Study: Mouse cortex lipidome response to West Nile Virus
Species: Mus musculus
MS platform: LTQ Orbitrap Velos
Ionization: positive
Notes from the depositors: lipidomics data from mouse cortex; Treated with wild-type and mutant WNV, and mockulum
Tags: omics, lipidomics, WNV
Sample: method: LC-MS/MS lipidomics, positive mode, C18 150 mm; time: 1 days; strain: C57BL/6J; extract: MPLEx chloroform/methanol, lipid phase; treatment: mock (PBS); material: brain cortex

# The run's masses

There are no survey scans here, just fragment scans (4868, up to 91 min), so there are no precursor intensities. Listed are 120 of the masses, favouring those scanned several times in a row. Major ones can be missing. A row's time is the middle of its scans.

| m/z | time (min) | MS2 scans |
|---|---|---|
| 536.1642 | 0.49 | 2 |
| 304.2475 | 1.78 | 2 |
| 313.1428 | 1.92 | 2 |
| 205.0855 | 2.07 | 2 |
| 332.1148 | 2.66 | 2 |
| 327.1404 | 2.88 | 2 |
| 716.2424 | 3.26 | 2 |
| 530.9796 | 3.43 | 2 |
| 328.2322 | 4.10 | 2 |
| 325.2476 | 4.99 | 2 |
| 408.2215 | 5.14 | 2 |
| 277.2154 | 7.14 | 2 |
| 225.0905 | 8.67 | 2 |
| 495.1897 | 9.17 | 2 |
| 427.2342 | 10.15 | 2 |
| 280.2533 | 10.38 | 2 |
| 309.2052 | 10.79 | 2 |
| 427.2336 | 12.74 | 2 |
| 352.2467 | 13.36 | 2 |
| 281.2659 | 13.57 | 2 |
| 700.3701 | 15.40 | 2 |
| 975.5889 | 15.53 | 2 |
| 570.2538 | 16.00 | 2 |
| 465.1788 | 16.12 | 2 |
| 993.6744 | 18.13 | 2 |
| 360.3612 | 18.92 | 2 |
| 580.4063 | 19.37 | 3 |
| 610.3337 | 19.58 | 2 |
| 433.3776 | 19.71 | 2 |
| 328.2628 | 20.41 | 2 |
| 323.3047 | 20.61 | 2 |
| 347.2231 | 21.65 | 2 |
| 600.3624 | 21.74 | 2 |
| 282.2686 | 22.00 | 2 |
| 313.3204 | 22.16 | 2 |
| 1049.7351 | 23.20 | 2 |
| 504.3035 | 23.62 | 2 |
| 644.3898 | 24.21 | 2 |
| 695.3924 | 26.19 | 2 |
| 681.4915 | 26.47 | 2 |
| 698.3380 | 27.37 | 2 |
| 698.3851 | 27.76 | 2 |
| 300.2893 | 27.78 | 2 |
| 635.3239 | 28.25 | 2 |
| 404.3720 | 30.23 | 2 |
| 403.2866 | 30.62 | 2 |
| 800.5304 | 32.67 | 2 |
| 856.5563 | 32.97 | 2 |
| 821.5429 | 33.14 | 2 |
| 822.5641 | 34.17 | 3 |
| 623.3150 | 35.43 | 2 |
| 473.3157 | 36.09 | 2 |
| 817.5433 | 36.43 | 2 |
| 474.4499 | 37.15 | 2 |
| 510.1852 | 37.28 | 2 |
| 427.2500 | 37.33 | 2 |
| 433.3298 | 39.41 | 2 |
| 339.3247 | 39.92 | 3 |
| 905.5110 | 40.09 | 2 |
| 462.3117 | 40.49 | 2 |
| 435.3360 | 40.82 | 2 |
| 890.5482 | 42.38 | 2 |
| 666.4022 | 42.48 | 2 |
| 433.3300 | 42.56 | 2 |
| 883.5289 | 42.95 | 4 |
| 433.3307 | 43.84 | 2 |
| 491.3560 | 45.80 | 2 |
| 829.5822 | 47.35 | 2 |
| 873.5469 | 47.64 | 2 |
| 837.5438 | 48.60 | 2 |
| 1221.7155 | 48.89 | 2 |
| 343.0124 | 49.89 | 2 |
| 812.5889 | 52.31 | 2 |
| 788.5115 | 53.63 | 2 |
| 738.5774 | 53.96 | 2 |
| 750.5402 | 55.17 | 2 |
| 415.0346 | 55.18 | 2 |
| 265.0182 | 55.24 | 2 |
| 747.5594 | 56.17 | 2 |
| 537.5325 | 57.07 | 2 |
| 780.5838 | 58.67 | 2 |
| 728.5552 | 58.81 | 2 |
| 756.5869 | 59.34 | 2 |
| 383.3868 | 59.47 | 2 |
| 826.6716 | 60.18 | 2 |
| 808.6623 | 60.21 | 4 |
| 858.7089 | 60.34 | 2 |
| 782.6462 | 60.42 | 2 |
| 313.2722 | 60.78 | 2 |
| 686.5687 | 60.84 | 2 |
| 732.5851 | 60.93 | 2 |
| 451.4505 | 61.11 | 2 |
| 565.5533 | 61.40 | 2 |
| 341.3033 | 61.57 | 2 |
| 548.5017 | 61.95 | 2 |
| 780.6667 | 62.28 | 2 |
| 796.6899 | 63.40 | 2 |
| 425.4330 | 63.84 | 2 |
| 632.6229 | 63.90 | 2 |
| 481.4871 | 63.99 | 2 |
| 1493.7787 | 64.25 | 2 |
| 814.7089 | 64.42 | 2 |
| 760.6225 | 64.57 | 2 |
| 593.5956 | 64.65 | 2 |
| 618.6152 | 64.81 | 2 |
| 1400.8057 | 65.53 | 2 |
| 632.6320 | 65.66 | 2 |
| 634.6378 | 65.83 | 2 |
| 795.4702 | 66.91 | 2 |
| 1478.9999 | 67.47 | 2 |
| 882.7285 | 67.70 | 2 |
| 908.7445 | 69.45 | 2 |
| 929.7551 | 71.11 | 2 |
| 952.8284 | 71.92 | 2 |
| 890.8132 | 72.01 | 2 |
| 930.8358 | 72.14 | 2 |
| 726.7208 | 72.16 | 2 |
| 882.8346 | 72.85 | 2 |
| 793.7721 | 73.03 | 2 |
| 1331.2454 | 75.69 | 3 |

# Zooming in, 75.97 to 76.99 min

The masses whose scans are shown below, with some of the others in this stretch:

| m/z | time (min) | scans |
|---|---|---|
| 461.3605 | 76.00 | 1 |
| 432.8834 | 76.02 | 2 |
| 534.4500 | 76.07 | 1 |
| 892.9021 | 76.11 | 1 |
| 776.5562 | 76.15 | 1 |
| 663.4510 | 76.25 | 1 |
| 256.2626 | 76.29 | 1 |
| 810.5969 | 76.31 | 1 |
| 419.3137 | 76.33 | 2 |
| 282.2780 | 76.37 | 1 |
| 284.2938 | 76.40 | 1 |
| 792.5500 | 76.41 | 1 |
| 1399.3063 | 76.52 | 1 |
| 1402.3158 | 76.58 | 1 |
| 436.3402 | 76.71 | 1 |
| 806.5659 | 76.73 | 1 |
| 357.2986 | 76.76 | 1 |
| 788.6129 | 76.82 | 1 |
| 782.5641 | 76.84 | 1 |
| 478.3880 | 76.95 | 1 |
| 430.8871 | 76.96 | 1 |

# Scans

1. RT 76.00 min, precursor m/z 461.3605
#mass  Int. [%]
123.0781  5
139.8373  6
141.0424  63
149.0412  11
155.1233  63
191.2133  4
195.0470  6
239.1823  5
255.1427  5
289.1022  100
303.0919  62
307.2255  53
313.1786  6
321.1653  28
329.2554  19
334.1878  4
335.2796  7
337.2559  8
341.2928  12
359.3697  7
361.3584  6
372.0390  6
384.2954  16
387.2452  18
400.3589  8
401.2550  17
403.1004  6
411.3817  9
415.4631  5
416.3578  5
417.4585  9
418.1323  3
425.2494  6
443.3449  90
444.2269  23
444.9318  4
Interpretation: Ion formula probably C29H49O4+. Some main peaks are unassigned, so the spectrum may be mixed.

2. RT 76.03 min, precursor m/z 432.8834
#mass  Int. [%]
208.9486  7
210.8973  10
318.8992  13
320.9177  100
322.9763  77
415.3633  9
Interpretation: Reads as inorganic or metal-containing ion. Confidence 0.65.

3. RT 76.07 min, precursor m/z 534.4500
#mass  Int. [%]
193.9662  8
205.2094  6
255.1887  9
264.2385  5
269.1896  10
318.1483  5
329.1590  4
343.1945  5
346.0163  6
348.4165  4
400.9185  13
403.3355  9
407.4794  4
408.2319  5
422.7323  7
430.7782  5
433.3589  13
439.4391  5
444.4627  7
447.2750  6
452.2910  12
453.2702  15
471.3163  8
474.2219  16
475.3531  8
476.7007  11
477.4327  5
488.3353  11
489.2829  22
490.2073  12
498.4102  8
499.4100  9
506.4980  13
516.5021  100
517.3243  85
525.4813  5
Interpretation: Ion formula probably C33H60NO4+. Some main peaks are unassigned, so the spectrum may be mixed.

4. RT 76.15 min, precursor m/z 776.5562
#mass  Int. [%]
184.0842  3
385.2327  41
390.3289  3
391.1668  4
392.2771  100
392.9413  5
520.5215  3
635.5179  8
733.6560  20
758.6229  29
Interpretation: Tentatively the lipid PE 40:5 (C45H80NO8P, [M+H-H2O]+). Confidence 0.58.
Peaks: 385.2327 = C17H38O7P+ | 392.2771 = C23H38NO4+

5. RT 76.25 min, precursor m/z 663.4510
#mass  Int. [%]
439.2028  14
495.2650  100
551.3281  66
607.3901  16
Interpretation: Likely Tris(2,4-di-tert-butylphenyl)phosphate, CC(C)(C)c1ccc(OP(=O)(Oc2ccc(C(C)(C)C)cc2C(C)(C)C)Oc2ccc(C(C)(C)C)cc2C(C)(C)C)c(C(C)(C)C)c1 (C42H63O4P, [M+H]+). Confidence 0.80. Likely class: Organic phosphoric acids and derivatives.
Possible structures for C42H63O4P [M+H]+ (probability): Tris(2,4-di-tert-butylphenyl)phosphate, CC(C)(C)c1ccc(OP(=O)(Oc2ccc(C(C)(C)C)cc2C(C)(C)C)Oc2ccc(C(C)(C)C)cc2C(C)(C)C)c(C(C)(C)C)c1 80% | tris(3,5-ditert-butylphenyl) phosphate, CC(C)(C)c1cc(OP(=O)(Oc2cc(C(C)(C)C)cc(C(C)(C)C)c2)Oc2cc(C(C)(C)C)cc(C(C)(C)C)c2)cc(C(C)(C)C)c1 4% | none of these 16%
Peaks: 439.2028 = C26H32O4P+ | 495.2650 = C30H40O4P+ | 551.3281 = C34H48O4P+ | 607.3901 = C38H56O4P+

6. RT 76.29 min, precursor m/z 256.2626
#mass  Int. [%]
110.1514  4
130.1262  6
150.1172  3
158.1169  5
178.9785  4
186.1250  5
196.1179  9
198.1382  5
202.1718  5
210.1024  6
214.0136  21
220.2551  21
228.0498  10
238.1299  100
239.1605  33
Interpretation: Ion formula probably C16H34NO+.

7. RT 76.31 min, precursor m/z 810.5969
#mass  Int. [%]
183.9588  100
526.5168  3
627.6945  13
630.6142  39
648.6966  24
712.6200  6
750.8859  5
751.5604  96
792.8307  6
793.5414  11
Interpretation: Ion formula probably C46H85NO8P+.

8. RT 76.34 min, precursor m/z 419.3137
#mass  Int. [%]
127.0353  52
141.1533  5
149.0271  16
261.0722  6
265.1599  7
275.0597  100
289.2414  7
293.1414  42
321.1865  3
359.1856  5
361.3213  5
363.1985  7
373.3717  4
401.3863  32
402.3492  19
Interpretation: Ion formula probably C26H43O4+. A better scan would help confirm this. Some main peaks are unassigned, so the spectrum may be mixed.

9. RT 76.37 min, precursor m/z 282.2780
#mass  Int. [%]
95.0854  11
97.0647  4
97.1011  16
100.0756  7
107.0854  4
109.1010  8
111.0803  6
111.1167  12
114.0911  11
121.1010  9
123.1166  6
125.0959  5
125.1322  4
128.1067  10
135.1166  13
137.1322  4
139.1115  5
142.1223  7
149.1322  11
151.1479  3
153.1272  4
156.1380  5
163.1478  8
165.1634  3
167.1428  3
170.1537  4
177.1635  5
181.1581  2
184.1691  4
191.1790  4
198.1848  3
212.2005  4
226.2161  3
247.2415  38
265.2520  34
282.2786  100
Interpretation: Tentatively the lipid FA 18:1 amide (C18H35NO, [M+H]+). Confidence 0.53.
Peaks: 95.0854 = C7H11+ | 97.0647 = C6H9O+ | 97.1011 = C7H13+ | 100.0756 = C5H10NO+ | 107.0854 = C8H11+ | 109.1010 = C8H13+ | 111.0803 = C7H11O+ | 111.1167 = C8H15+ | 114.0911 = C6H12NO+ | 121.1010 = C9H13+ | 123.1166 = C9H15+ | 125.0959 = C8H13O+ | 125.1322 = C9H17+ | 128.1067 = C7H14NO+ | 135.1166 = C10H15+ | 137.1322 = C10H17+ | 139.1115 = C9H15O+ | 142.1223 = C8H16NO+ | 149.1322 = C11H17+ | 151.1479 = C11H19+ | 153.1272 = C10H17O+ | 156.1380 = C9H18NO+ | 165.1634 = C12H21+ | 167.1428 = C11H19O+ | 170.1537 = C10H20NO+ | 181.1581 = C12H21O+ | 184.1691 = C11H22NO+ | 198.1848 = C12H24NO+ | 212.2005 = C13H26NO+ | 226.2161 = C14H28NO+ | 247.2415 = C18H31+ | 265.2520 = C18H33O+ | 282.2786 = precursor

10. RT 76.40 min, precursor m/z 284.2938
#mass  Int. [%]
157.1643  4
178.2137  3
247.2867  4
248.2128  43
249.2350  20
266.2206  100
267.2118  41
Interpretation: Ion formula probably C18H38NO+. A better scan would help confirm this.

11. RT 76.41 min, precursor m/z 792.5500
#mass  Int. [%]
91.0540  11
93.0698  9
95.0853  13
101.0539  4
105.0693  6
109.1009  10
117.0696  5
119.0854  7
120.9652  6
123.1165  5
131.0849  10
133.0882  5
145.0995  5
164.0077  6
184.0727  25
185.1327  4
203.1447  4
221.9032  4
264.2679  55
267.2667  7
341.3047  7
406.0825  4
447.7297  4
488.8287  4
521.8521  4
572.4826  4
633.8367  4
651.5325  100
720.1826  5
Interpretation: Composition C45H79NO8P+; not identified further. Confidence 1.00. Likely class: Glycerophospholipids.
Peaks: 91.0540 = C7H7+ | 93.0698 = C7H9+ | 95.0853 = C7H11+ | 105.0693 = C8H9+ | 109.1009 = C8H13+ | 117.0696 = C9H9+ | 119.0854 = C9H11+ | 123.1165 = C9H15+ | 131.0849 = C10H11+ | 184.0727 = C5H15NO4P+ | 185.1327 = C14H17+ | 264.2679 = C18H34N+ | 267.2667 = C18H35O+ | 341.3047 = C21H41O3+

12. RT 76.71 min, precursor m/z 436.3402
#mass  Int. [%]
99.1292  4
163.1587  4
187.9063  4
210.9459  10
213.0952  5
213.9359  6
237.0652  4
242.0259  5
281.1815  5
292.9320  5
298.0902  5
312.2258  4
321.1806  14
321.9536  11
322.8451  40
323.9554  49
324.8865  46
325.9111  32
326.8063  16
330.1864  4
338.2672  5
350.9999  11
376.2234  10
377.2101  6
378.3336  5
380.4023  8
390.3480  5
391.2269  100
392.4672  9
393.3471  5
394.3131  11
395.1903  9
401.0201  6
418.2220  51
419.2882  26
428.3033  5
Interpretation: Ion formula probably C26H46NO4+. A better scan would help confirm this. Some main peaks are unassigned, so the spectrum may be mixed.

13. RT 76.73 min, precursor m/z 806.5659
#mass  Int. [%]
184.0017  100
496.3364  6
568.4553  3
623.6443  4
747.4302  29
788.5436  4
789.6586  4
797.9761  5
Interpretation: Ion C46H81NO8P+, likely [M+H]+ of C46H80NO8P; structure open. Confidence 0.72. Likely class: Glycerophospholipids.
Possible structures for C46H80NO8P [M+H]+ (probability): CCC=CCC=CCC=CCC=CCC=CCCCCCCCC(=O)OCC(O)COP(=O)(O)OCCNC(=O)CCCCCCCC=CCCCCCCC 13% | none of these 87%
Peaks: 496.3364 = C24H51NO7P+

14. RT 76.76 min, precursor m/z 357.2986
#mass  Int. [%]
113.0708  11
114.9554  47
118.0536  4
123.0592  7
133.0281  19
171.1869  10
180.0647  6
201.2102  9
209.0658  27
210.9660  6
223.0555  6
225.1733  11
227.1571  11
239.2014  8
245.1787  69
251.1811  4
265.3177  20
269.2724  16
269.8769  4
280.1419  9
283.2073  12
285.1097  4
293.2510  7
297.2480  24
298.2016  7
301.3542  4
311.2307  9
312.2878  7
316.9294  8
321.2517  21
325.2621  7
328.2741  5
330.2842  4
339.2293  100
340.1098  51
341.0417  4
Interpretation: Ion formula probably C21H41O4+. Some main peaks are unassigned, so the spectrum may be mixed.

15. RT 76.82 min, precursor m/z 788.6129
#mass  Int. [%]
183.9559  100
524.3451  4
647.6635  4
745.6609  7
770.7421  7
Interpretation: Ion formula probably C44H87NO8P+. Confidence 0.72. Likely class: Glycerophospholipids.

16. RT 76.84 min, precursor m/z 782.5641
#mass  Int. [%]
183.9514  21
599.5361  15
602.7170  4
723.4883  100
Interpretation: Ion formula probably C42H82NNaO8P+.

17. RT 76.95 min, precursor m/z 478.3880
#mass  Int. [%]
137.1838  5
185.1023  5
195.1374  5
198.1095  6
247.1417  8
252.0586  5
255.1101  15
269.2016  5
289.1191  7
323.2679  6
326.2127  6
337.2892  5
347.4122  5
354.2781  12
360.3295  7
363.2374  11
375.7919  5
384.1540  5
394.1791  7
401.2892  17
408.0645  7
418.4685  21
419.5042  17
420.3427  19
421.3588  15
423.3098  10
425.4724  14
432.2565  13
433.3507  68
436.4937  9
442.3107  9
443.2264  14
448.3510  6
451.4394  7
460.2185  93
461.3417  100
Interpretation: Ion formula probably C29H52NO4+. A better scan would help confirm this. Some main peaks are unassigned, so the spectrum may be mixed.

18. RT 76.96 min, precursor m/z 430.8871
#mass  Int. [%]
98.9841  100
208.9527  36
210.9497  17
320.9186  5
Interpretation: Reads as inorganic or metal-containing ion. Confidence 0.80.

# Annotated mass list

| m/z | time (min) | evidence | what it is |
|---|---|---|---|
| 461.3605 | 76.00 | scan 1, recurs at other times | tentatively C29H49O4+ (the spectrum may be mixed) (perhaps background, or a peak's tail) |
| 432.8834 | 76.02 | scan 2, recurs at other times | probably an inorganic or metal-containing ion (perhaps background, or a peak's tail) |
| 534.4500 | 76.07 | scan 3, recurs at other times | tentatively C33H60NO4+ (the spectrum may be mixed) (perhaps background, or a peak's tail) |
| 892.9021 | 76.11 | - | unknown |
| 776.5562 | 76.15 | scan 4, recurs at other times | tentatively PE 40:5, C45H80NO8P [M+H-H2O]+ (perhaps background, or a peak's tail) |
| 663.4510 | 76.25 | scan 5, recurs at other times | likely Tris(2,4-di-tert-butylphenyl)phosphate, C42H63O4P [M+H]+, usually a lab contaminant (perhaps background, or a peak's tail) |
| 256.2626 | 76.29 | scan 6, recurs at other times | tentatively C16H34NO+ (perhaps background, or a peak's tail) |
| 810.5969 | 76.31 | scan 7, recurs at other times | tentatively C46H85NO8P+ (perhaps background, or a peak's tail) |
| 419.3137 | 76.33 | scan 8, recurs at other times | tentatively C26H43O4+ (the spectrum may be mixed) (perhaps background, or a peak's tail) |
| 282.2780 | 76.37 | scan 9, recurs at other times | tentatively FA 18:1 amide, C18H35NO [M+H]+, usually a lab contaminant (perhaps background, or a peak's tail) |
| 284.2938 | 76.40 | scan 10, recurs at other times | tentatively C18H38NO+ (perhaps background, or a peak's tail) |
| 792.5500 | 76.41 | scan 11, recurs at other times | C45H79NO8P+ (perhaps background, or a peak's tail) |
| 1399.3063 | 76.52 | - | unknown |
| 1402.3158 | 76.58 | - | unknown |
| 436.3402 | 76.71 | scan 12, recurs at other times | tentatively C26H46NO4+ (the spectrum may be mixed) (perhaps background, or a peak's tail) |
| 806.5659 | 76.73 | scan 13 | probably C46H80NO8P [M+H]+ |
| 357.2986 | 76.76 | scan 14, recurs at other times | tentatively C21H41O4+ (the spectrum may be mixed) (perhaps background, or a peak's tail) |
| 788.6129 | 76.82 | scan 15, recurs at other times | tentatively C44H87NO8P+ (perhaps background, or a peak's tail) |
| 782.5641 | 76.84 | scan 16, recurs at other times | tentatively C42H82NNaO8P+ (perhaps background, or a peak's tail) |
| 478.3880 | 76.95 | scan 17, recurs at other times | tentatively C29H52NO4+ (the spectrum may be mixed) (perhaps background, or a peak's tail) |
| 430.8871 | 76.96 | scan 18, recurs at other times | probably an inorganic or metal-containing ion (perhaps background, or a peak's tail) |